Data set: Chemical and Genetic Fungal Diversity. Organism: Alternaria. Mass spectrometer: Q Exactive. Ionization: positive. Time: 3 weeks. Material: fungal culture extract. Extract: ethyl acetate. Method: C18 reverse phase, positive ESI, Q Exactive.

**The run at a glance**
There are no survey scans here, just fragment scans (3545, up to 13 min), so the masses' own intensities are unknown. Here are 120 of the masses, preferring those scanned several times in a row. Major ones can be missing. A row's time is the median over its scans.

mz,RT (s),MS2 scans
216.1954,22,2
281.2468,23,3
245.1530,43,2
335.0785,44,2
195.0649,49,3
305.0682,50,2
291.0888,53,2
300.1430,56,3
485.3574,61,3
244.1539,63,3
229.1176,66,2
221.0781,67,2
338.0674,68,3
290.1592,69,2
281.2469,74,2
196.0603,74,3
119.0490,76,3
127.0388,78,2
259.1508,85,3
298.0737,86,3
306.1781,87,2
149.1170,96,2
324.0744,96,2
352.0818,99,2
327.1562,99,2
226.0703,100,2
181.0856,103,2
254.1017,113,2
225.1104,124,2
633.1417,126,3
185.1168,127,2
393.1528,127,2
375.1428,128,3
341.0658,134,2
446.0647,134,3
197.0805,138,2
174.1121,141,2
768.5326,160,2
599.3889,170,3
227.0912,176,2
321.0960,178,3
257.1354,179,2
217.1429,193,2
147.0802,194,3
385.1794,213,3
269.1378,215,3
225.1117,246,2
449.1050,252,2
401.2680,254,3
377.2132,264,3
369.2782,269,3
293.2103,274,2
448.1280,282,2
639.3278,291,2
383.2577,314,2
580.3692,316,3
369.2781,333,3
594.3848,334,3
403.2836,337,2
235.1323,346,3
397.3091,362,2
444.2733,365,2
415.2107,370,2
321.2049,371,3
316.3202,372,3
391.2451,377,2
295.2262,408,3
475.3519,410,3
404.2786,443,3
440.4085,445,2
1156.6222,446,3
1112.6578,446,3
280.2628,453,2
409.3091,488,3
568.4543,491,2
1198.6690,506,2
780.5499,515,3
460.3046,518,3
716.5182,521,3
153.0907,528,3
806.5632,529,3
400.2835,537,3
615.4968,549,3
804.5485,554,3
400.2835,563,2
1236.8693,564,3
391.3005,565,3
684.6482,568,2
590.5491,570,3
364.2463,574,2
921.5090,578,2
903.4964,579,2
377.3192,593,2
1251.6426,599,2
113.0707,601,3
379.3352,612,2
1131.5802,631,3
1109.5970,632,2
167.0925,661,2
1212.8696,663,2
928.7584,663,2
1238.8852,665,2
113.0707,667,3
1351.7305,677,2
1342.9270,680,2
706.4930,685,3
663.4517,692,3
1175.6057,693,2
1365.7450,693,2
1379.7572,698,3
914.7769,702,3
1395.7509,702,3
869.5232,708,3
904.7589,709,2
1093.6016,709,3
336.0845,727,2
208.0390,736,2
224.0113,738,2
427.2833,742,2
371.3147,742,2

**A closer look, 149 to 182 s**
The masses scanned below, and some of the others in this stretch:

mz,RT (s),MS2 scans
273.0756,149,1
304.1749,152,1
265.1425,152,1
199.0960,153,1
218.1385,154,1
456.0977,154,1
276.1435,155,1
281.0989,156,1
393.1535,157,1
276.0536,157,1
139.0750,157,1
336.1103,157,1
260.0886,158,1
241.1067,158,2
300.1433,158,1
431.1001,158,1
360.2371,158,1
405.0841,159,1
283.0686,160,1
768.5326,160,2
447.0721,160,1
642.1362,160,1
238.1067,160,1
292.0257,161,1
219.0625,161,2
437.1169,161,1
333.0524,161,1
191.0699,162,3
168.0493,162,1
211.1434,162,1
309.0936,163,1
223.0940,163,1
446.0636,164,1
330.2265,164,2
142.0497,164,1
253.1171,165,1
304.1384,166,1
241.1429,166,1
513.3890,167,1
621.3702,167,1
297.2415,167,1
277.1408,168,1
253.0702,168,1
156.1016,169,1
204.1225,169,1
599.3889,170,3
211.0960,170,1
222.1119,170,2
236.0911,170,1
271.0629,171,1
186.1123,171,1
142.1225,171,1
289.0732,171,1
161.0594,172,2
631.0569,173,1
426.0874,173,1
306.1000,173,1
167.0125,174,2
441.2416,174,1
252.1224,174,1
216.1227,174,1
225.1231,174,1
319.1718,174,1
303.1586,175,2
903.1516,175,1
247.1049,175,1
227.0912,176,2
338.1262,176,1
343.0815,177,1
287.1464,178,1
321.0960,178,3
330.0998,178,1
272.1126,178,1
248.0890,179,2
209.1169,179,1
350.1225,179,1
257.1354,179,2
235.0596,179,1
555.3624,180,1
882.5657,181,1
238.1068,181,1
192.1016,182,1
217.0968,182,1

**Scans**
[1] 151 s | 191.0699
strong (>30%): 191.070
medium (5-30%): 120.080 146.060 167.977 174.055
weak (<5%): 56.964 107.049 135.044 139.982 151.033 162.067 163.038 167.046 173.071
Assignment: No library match. No formula scored well. Neutral losses: C2H4 to 163.038. By mass alone: 107.049 C7H7O+.

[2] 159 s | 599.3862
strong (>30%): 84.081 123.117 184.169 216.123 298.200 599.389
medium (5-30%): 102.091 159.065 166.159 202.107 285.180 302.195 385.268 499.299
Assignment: Ion formula probably C31H55N2O9+.
Fragment ions:
- 599.389 C31H55N2O9+ (precursor)
- 499.299 C25H43N2O8+
- 385.268 C20H37N2O5+
- 302.195 C15H28NO5+
- 298.200 C16H28NO4+
- 285.180 C14H25N2O4+
- 216.123 C10H18NO4+
- 202.107 C9H16NO4+
- 184.169 C11H22NO+
- 166.159 C11H20N+
- 159.065 C7H11O4+
- 123.117 C9H15+
- 102.091 C5H12NO+
- 84.081 C5H10N+

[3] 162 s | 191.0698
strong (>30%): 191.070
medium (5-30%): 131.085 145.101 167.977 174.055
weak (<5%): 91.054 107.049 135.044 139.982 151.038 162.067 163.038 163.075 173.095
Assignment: Composition C11H11O3+; not identified further. This scan alone may not settle the call.

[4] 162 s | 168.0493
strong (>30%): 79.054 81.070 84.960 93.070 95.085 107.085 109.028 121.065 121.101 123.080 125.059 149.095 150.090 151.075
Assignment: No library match. No formula scored well. By mass alone: 121.065 C8H9O+, 93.070 C7H9+, 81.070 C6H9+, 79.054 C6H7+.

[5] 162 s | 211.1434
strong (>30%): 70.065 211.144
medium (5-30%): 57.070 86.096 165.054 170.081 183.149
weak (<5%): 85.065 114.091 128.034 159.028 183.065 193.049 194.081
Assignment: [M+H]+ of C11H18N2O2; a weak lead is Cyclo(proline-leucine), CC(C)CC1NC(=O)C2CCCN2C1=O or something close to it.
Fragment ions:
- 211.144 C11H19N2O2+ (precursor)
- 183.149 C10H19N2O+ (loss of CO)
- 114.091 C6H12NO+ (loss of C5H7NO)
- 86.096 C5H12N+
- 85.065 C5H9O+
- 70.065 C4H8N+
- 57.070 C4H9+
Ranked candidates for C11H18N2O2 [M+H]+:
- Cyclo(proline-leucine), CC(C)CC1NC(=O)C2CCCN2C1=O 0.37
- other 0.63

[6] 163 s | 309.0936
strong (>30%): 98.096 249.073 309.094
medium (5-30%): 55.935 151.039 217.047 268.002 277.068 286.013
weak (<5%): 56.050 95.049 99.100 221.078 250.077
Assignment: Ion C13H18NaO7+, likely [M+Na]+ of C13H18O7; structure open.
Fragment ions:
- 309.094 C13H18NaO7+ (precursor)
- 277.068 C12H14NaO6+ (loss of CH4O)
- 249.073 C11H14NaO5+ (loss of C2H4O2)
- 221.078 C10H14NaO4+ (loss of C3H4O3)
- 217.047 C10H10NaO4+ (loss of C3H8O3)
- 151.039 C8H7O3+
- 95.049 C6H7O+

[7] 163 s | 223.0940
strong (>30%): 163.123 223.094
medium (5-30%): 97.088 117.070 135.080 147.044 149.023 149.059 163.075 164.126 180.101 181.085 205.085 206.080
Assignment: Ion formula probably C10H16NaO4+. This scan alone may not settle the call.

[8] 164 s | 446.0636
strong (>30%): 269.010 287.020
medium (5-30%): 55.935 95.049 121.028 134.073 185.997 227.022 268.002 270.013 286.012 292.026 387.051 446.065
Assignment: Reads as iron adduct ion (FeC18H20N3O7+).

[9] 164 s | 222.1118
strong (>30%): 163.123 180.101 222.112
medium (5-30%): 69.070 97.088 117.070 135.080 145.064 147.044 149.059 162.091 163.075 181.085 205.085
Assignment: Composition C12H16NO3+; not identified further.
Fragment ions:
- 222.112 C12H16NO3+ (precursor)
- 205.085 C12H13O3+ (loss of NH3)
- 181.085 C10H13O3+ (loss of C2H3N)
- 180.101 C10H14NO2+ (loss of C2H2O)
- 163.075 C10H11O2+ (loss of C2H5NO)
- 162.091 C10H12NO+ (loss of C2H4O2)
- 149.059 C9H9O2+ (loss of C3H7NO)
- 147.044 C9H7O2+ (loss of C3H9NO)
- 145.064 C10H9O+ (loss of C2H7NO2)
- 135.080 C9H11O+ (loss of C3H5NO2)
- 117.070 C9H9+
- 69.070 C5H9+

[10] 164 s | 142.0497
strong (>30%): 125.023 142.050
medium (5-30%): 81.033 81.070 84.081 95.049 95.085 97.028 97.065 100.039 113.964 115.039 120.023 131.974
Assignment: Composition C6H8NO3+; not identified further. This scan alone may not settle the call.

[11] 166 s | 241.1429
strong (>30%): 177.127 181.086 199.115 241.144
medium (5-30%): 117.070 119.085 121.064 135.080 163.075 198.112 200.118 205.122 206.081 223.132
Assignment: Ion C13H21O4+, likely [M+H]+ of C13H20O4; structure open.
Fragment ions:
- 241.144 C13H21O4+ (precursor)
- 223.132 C13H19O3+ (loss of H2O)
- 205.122 C13H17O2+ (loss of 2 H2O)
- 181.086 C10H13O3+ (loss of C3H8O)
- 177.127 C12H17O+ (loss of CH2O2 + H2O)
- 163.075 C10H11O2+
- 135.080 C9H11O+
- 121.064 C8H9O+
- 119.085 C9H11+
- 117.070 C9H9+

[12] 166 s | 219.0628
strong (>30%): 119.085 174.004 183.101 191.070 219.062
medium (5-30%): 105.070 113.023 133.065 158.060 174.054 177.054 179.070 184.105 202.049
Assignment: Ion formula probably C10H12NaO4+.

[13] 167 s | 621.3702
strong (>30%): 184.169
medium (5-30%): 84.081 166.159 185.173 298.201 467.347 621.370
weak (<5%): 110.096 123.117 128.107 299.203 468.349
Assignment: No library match. No formula scored well. By mass alone: 166.159 C11H20N+, 84.081 C5H10N+. Often a marker: 84.081 (lysine or pipecolate immonium); isomers are possible.

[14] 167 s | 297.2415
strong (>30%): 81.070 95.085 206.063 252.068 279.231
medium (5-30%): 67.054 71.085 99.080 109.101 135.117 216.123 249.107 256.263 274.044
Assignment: Composition C18H33O3+; not identified further.
Fragment ions:
- 279.231 C18H31O2+ (loss of H2O)
- 135.117 C10H15+
- 109.101 C8H13+
- 99.080 C6H11O+
- 95.085 C7H11+
- 81.070 C6H9+
- 71.085 C5H11+
- 67.054 C5H7+

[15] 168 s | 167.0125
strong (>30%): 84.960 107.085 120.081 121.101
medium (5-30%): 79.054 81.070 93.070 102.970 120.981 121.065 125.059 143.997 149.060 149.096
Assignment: Reads as calcium adduct ion (CaC5H7N2O2+). This scan alone may not settle the call.

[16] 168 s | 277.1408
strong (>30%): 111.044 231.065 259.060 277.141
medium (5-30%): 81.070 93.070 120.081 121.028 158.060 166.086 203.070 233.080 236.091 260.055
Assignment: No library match. No formula scored well. By mass alone: 120.081 C8H10N+, 111.044 C6H7O2+, 93.070 C7H9+, 81.070 C6H9+. Often a marker: 120.081 (phenylalanine immonium); isomers are possible.

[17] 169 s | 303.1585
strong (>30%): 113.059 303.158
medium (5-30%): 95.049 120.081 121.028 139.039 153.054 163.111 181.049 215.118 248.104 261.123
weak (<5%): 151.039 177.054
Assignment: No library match. Candidate ion formulas, none certain: C18H23O4+, score 0.51. Under C18H23O4+: fragments: 181.049 C9H9O4+, 177.054 C10H9O3+, 163.111 C11H15O+, 153.054 C8H9O3+, 151.039 C8H7O3+, 139.039 C7H7O3+, 121.028 C7H5O2+, 113.059 C6H9O2+, 95.049 C6H7O+.

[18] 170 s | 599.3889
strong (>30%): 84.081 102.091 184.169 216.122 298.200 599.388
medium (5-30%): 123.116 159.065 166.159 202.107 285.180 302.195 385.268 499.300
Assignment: Ion formula probably C31H55N2O9+.
Fragment ions:
- 599.388 C31H55N2O9+ (precursor)
- 499.300 C25H43N2O8+
- 385.268 C20H37N2O5+
- 302.195 C15H28NO5+
- 298.200 C16H28NO4+
- 285.180 C14H25N2O4+
- 216.122 C10H18NO4+
- 202.107 C9H16NO4+
- 184.169 C11H22NO+
- 166.159 C11H20N+
- 159.065 C7H11O4+
- 123.116 C9H15+
- 102.091 C5H12NO+
- 84.081 C5H10N+

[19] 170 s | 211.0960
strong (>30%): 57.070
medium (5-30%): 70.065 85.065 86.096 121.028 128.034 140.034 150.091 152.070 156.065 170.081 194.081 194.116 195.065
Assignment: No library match. No formula scored well. By mass alone: 170.081 C8H12NO3+, 156.065 C7H10NO3+, 152.070 C8H10NO2+, 150.091 C9H12NO+, 140.034 C6H6NO3+, 85.065 C5H9O+, 70.065 C4H8N+, 57.070 C4H9+. Often a marker: 70.065 (proline immonium); isomers are possible.

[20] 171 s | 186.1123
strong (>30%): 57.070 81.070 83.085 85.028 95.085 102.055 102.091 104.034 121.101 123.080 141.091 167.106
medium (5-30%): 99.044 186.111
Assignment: Ion C9H16NO3+, likely [M+H]+ of C9H15NO3; structure open.
Fragment ions:
- 186.111 C9H16NO3+ (precursor)
- 141.091 C8H13O2+ (loss of CH3NO)
- 123.080 C8H11O+ (loss of CH5NO2)
- 104.034 C3H6NO3+ (loss of C6H10)
- 102.091 C5H12NO+ (loss of C4H4O2)
- 102.055 C4H8NO2+ (loss of C5H8O)
- 99.044 C5H7O2+ (loss of C4H9NO)
- 95.085 C7H11+ (loss of C2H5NO3)
- 85.028 C4H5O2+
- 83.085 C6H11+
- 81.070 C6H9+
- 57.070 C4H9+
Ranked candidates for C9H15NO3 [M+H]+:
- CC(=O)CC(=O)NC(=O)CC(C)C (in silico) 0.07
- 2-methyl-N-(3-oxobutanoyl)butanamide, CCC(C)C(=O)NC(=O)CC(C)=O 0.06
- N-(3-oxobutanoyl)pentanamide, CCCCC(=O)NC(=O)CC(C)=O 0.04
- other 0.83

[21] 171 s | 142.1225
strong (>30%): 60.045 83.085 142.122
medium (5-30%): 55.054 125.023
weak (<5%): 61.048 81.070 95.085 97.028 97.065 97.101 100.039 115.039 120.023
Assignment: Ion C8H16NO+, likely [M+H]+ of C8H15NO; structure open.
Fragment ions:
- 142.122 C8H16NO+ (precursor)
- 83.085 C6H11+ (loss of C2H5NO)
- 60.045 C2H6NO+ (loss of C6H10)
- 55.054 C4H7+ (loss of C4H9NO)
Ranked candidates for C8H15NO [M+H]+:
- N-Cyclohexylacetamide, CC(=O)NC1CCCCC1 0.47
- other 0.53

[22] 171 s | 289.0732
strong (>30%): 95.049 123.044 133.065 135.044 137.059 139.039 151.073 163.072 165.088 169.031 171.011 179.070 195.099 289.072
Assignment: Ion formula probably C12H17O6S+. This scan alone may not settle the call.
Fragment ions:
- 289.072 C12H17O6S+ (precursor)
- 179.070 C10H11O3+
- 171.011 C7H7O3S+
- 169.031 C8H9O2S+
- 139.039 C7H7O3+
- 137.059 C8H9O2+
- 135.044 C8H7O2+
- 133.065 C9H9O+
- 123.044 C7H7O2+
- 95.049 C6H7O+

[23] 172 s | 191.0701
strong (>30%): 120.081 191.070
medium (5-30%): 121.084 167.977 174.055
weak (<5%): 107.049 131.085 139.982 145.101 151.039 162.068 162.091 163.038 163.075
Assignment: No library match. No formula scored well. By mass alone: 131.085 C10H11+, 107.049 C7H7O+.

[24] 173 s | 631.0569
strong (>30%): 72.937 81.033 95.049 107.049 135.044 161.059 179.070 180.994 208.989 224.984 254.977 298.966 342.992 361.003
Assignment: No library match. No formula scored well. By mass alone: 107.049 C7H7O+, 95.049 C6H7O+, 81.033 C5H5O+.

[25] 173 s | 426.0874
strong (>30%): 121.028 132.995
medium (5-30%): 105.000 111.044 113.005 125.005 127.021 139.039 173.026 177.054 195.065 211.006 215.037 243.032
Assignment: Ion C15H24NO9S2+, likely [M+NH4]+ of C15H20O9S2; structure open.
Fragment ions:
- 243.032 C10H11O5S+
- 215.037 C9H11O4S+
- 211.006 C9H7O4S+
- 195.065 C10H11O4+
- 177.054 C10H9O3+
- 173.026 C7H9O3S+
- 139.039 C7H7O3+
- 132.995 C4H5O3S+
- 127.021 C6H7OS+
- 125.005 C6H5OS+
- 121.028 C7H5O2+
- 113.005 C5H5OS+
- 111.044 C6H7O2+
- 105.000 C3H5O2S+

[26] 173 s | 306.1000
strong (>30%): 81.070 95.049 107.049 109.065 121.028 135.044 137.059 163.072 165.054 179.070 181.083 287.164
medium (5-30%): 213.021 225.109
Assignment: Ion formula probably C12H20NO6S+. Another ion of the same compound would help confirm this.
Fragment ions:
- 213.021 C9H9O4S+
- 179.070 C10H11O3+
- 165.054 C9H9O3+
- 137.059 C8H9O2+
- 135.044 C8H7O2+
- 121.028 C7H5O2+
- 109.065 C7H9O+
- 107.049 C7H7O+
- 95.049 C6H7O+
- 81.070 C6H9+

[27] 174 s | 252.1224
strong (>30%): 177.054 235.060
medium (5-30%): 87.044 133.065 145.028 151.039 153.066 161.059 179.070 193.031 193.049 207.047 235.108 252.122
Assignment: Composition C13H18NO4+; not identified further.
Fragment ions:
- 252.122 C13H18NO4+ (precursor)
- 193.049 C10H9O4+ (loss of C3H9N)
- 179.070 C10H11O3+ (loss of C3H7NO)
- 177.054 C10H9O3+ (loss of C3H9NO)
- 161.059 C10H9O2+ (loss of C3H9NO2)
- 151.039 C8H7O3+
- 133.065 C9H9O+
- 87.044 C4H7O2+

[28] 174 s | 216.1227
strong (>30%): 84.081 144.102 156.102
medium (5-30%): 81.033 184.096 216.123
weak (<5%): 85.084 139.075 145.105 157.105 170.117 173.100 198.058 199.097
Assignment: Composition C10H18NO4+; not identified further. Likely class: Carboxylic acids and derivatives.
Fragment ions:
- 216.123 C10H18NO4+ (precursor)
- 184.096 C9H14NO3+ (loss of CH4O)
- 156.102 C8H14NO2+ (loss of C2H4O2)
- 144.102 C7H14NO2+ (loss of C3H4O2)
- 84.081 C5H10N+
- 81.033 C5H5O+

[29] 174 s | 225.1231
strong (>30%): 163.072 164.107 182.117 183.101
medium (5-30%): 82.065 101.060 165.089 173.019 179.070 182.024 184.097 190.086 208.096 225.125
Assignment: Ion formula probably C11H17N2O3+. This scan alone may not settle the call.
Fragment ions:
- 225.125 C11H17N2O3+ (precursor)
- 208.096 C11H14NO3+ (loss of NH3)
- 190.086 C11H12NO2+ (loss of H2O + NH3)
- 184.097 C9H14NO3+ (loss of C2H3N)
- 183.101 C10H15O3+ (loss of CH2N2)
- 182.117 C10H16NO2+ (loss of HNCO)
- 179.070 C10H11O3+ (loss of CH6N2)
- 164.107 C10H14NO+ (loss of CH3NO2)
- 101.060 C5H9O2+
- 82.065 C5H8N+

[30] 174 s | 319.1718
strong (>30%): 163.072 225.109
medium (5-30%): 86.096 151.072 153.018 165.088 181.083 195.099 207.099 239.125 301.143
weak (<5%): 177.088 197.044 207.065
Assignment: [M+H]+ of C11H22N6O5; a weak lead is COCN(CO)c1nc(NCO)nc(N(COC)COC)n1 or something close to it.
Fragment ions:
- 239.125 C9H15N6O2+
- 225.109 C8H13N6O2+
- 207.099 C8H11N6O+
- 165.088 C6H9N6+
- 163.072 C6H7N6+
- 153.018 C7H5O4+
- 86.096 C5H12N+
Ranked candidates for C11H22N6O5 [M+H]+:
- COCN(CO)c1nc(NCO)nc(N(COC)COC)n1 0.30
- COCNc1nc(N(CO)COC)nc(N(CO)COC)n1 0.24
- other 0.46

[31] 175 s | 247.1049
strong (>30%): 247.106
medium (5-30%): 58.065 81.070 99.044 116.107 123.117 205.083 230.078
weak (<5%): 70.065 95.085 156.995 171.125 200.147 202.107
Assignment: Ion formula probably C11H16N2NaO3+.
Fragment ions:
- 247.106 C11H16N2NaO3+ (precursor)
- 230.078 C11H13NNaO3+ (loss of NH3)
- 205.083 C10H14NaO3+ (loss of CH2N2)
- 202.107 C10H15N2NaO+•
- 123.117 C9H15+
- 116.107 C6H14NO+
- 99.044 C5H7O2+
- 95.085 C7H11+
- 81.070 C6H9+
- 70.065 C4H8N+
- 58.065 C3H8N+

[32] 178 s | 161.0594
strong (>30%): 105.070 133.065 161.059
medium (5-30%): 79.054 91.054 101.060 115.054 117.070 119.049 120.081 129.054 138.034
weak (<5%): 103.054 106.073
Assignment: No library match. Candidate ion formulas, none certain: C10H9O2+, score 0.93. Under C10H9O2+: assigned product ions: 133.065 C9H9O+, 119.049 C8H7O+, 117.070 C9H9+, 115.054 C9H7+, 105.070 C8H9+, 103.054 C8H7+, 91.054 C7H7+, 79.054 C6H7+. Neutral losses: CO to 133.065, C2H2O to 119.049, CH2O2 to 115.054.

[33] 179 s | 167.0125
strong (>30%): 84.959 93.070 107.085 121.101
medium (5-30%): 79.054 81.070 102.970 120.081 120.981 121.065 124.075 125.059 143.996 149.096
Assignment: Reads as calcium adduct ion (CaC5H7N2O2+). This scan alone may not settle the call.

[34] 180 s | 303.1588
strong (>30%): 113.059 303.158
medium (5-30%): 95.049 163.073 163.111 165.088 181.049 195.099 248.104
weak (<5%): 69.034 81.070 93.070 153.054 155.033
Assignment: Ion C18H23O4+, likely [M+H]+ of C18H22O4; structure open.
Fragment ions:
- 303.158 C18H23O4+ (precursor)
- 248.104 C14H16O4+•
- 181.049 C9H9O4+
- 163.111 C11H15O+
- 155.033 C7H7O4+
- 153.054 C8H9O3+
- 113.059 C6H9O2+
- 95.049 C6H7O+
- 93.070 C7H9+
- 81.070 C6H9+
- 69.034 C4H5O+
Ranked candidates for C18H22O4 [M+H]+:
- Solanapyrone A, COc1cc(C2C(C)C=CC3CCCCC32)oc(=O)c1C=O 0.15
- prosolanapyrone III, CC=CC=CCCCCC=Cc1cc(OC)c(C=O)c(=O)o1 0.10
- C=C1CCC(=C(C)C)CC1CC1=C(O)C(=O)C(OC)=CC1=O 0.04
- other 0.71

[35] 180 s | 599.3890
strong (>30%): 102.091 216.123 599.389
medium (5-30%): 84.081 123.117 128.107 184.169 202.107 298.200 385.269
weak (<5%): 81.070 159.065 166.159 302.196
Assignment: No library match. Candidate ion formulas, none certain: C31H55N2O9+, score 0.65. Under C31H55N2O9+: fragment formulas: 385.269 C20H37N2O5+, 302.196 C15H28NO5+, 298.200 C16H28NO4+, 216.123 C10H18NO4+, 202.107 C9H16NO4+, 184.169 C11H22NO+, 159.065 C7H11O4+, 128.107 C7H14NO+, 123.117 C9H15+, 102.091 C5H12NO+, 84.081 C5H10N+, 81.070 C6H9+.

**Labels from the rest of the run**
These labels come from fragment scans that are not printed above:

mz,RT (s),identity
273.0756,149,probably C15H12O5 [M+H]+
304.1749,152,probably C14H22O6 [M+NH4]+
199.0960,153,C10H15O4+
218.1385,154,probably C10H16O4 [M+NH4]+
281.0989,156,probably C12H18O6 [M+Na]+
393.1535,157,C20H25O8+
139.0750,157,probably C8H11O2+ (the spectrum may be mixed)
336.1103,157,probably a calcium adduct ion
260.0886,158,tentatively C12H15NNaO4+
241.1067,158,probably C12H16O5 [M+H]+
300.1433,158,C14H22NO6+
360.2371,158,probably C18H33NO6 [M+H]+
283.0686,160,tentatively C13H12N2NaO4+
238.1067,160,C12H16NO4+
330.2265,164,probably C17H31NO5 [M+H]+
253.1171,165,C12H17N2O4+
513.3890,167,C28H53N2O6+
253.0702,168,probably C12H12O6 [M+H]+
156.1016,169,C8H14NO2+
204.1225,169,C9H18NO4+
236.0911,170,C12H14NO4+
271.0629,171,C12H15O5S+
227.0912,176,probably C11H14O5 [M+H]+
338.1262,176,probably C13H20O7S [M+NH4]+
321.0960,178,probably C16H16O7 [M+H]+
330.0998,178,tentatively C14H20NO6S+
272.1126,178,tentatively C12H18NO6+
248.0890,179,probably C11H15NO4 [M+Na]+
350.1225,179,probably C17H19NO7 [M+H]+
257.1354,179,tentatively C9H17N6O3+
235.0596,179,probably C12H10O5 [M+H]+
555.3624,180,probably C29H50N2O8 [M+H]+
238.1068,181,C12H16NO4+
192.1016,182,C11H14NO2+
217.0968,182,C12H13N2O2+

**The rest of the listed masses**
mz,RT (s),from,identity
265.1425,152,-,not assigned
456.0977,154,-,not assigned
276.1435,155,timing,probably [M+NH4]+ of the molecule that gives 281.0989 (C12H18O6)
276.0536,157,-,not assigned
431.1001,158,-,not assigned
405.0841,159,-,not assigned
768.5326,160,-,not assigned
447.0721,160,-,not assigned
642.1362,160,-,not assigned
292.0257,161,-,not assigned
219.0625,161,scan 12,tentatively C10H12NaO4+
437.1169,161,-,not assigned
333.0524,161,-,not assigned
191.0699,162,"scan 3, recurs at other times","probably C11H11O3+ (perhaps background, or a peak's tail)"
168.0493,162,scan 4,not assigned
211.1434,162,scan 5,"tentatively Cyclo(proline-leucine) or an isomer, C11H18N2O2 [M+H]+"
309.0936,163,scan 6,probably C13H18O7 [M+Na]+
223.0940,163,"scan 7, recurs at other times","tentatively C10H16NaO4+ (perhaps background, or a peak's tail)"
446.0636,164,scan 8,probably an iron adduct ion
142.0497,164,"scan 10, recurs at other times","probably C6H8NO3+ (perhaps background, or a peak's tail)"
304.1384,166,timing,probably [M+NH4]+ of the molecule that gives 309.0936 (C13H18O7)
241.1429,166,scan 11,probably C13H20O4 [M+H]+
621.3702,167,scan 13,not assigned
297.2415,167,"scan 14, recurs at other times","C18H33O3+ (perhaps background, or a peak's tail)"
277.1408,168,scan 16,not assigned
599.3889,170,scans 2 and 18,tentatively C31H55N2O9+
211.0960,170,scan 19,not assigned
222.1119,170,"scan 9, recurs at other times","C12H16NO3+ (perhaps background, or a peak's tail)"
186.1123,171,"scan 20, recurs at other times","probably C9H15NO3 [M+H]+ (perhaps background, or a peak's tail)"
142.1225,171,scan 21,probably C8H15NO [M+H]+
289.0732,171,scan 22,tentatively C12H17O6S+
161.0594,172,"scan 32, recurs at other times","not assigned (perhaps background, or a peak's tail)"
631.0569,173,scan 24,not assigned
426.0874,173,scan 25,probably C15H20O9S2 [M+NH4]+
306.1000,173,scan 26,tentatively C12H20NO6S+
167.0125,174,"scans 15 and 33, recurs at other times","probably a calcium adduct ion (perhaps background, or a peak's tail)"
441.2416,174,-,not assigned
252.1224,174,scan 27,C13H18NO4+
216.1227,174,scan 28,C10H18NO4+
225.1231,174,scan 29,tentatively C11H17N2O3+
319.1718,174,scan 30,"tentatively COCN(CO)c1nc(NCO)nc(N(COC)COC)n1 or an isomer, C11H22N6O5 [M+H]+, usually a lab contaminant"
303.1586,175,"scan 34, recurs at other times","probably C18H22O4 [M+H]+ (perhaps background, or a peak's tail)"
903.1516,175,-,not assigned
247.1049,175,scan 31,tentatively C11H16N2NaO3+
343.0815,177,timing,probably [M+Na]+ of the molecule that gives 338.1262 (C13H20O7S)
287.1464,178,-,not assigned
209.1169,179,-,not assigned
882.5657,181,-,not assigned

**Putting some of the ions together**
- At 156 s, 2 masses probably come from one molecule, C12H18O6: 281.0989 [M+Na]+ and 276.1435 [M+NH4]+.
- At 163 s, 2 masses probably come from one molecule, C13H18O7: 309.0936 [M+Na]+ and 304.1384 [M+NH4]+.
- At 176 s, 2 masses probably come from one molecule, C13H20O7S: 338.1262 [M+NH4]+ and 343.0815 [M+Na]+.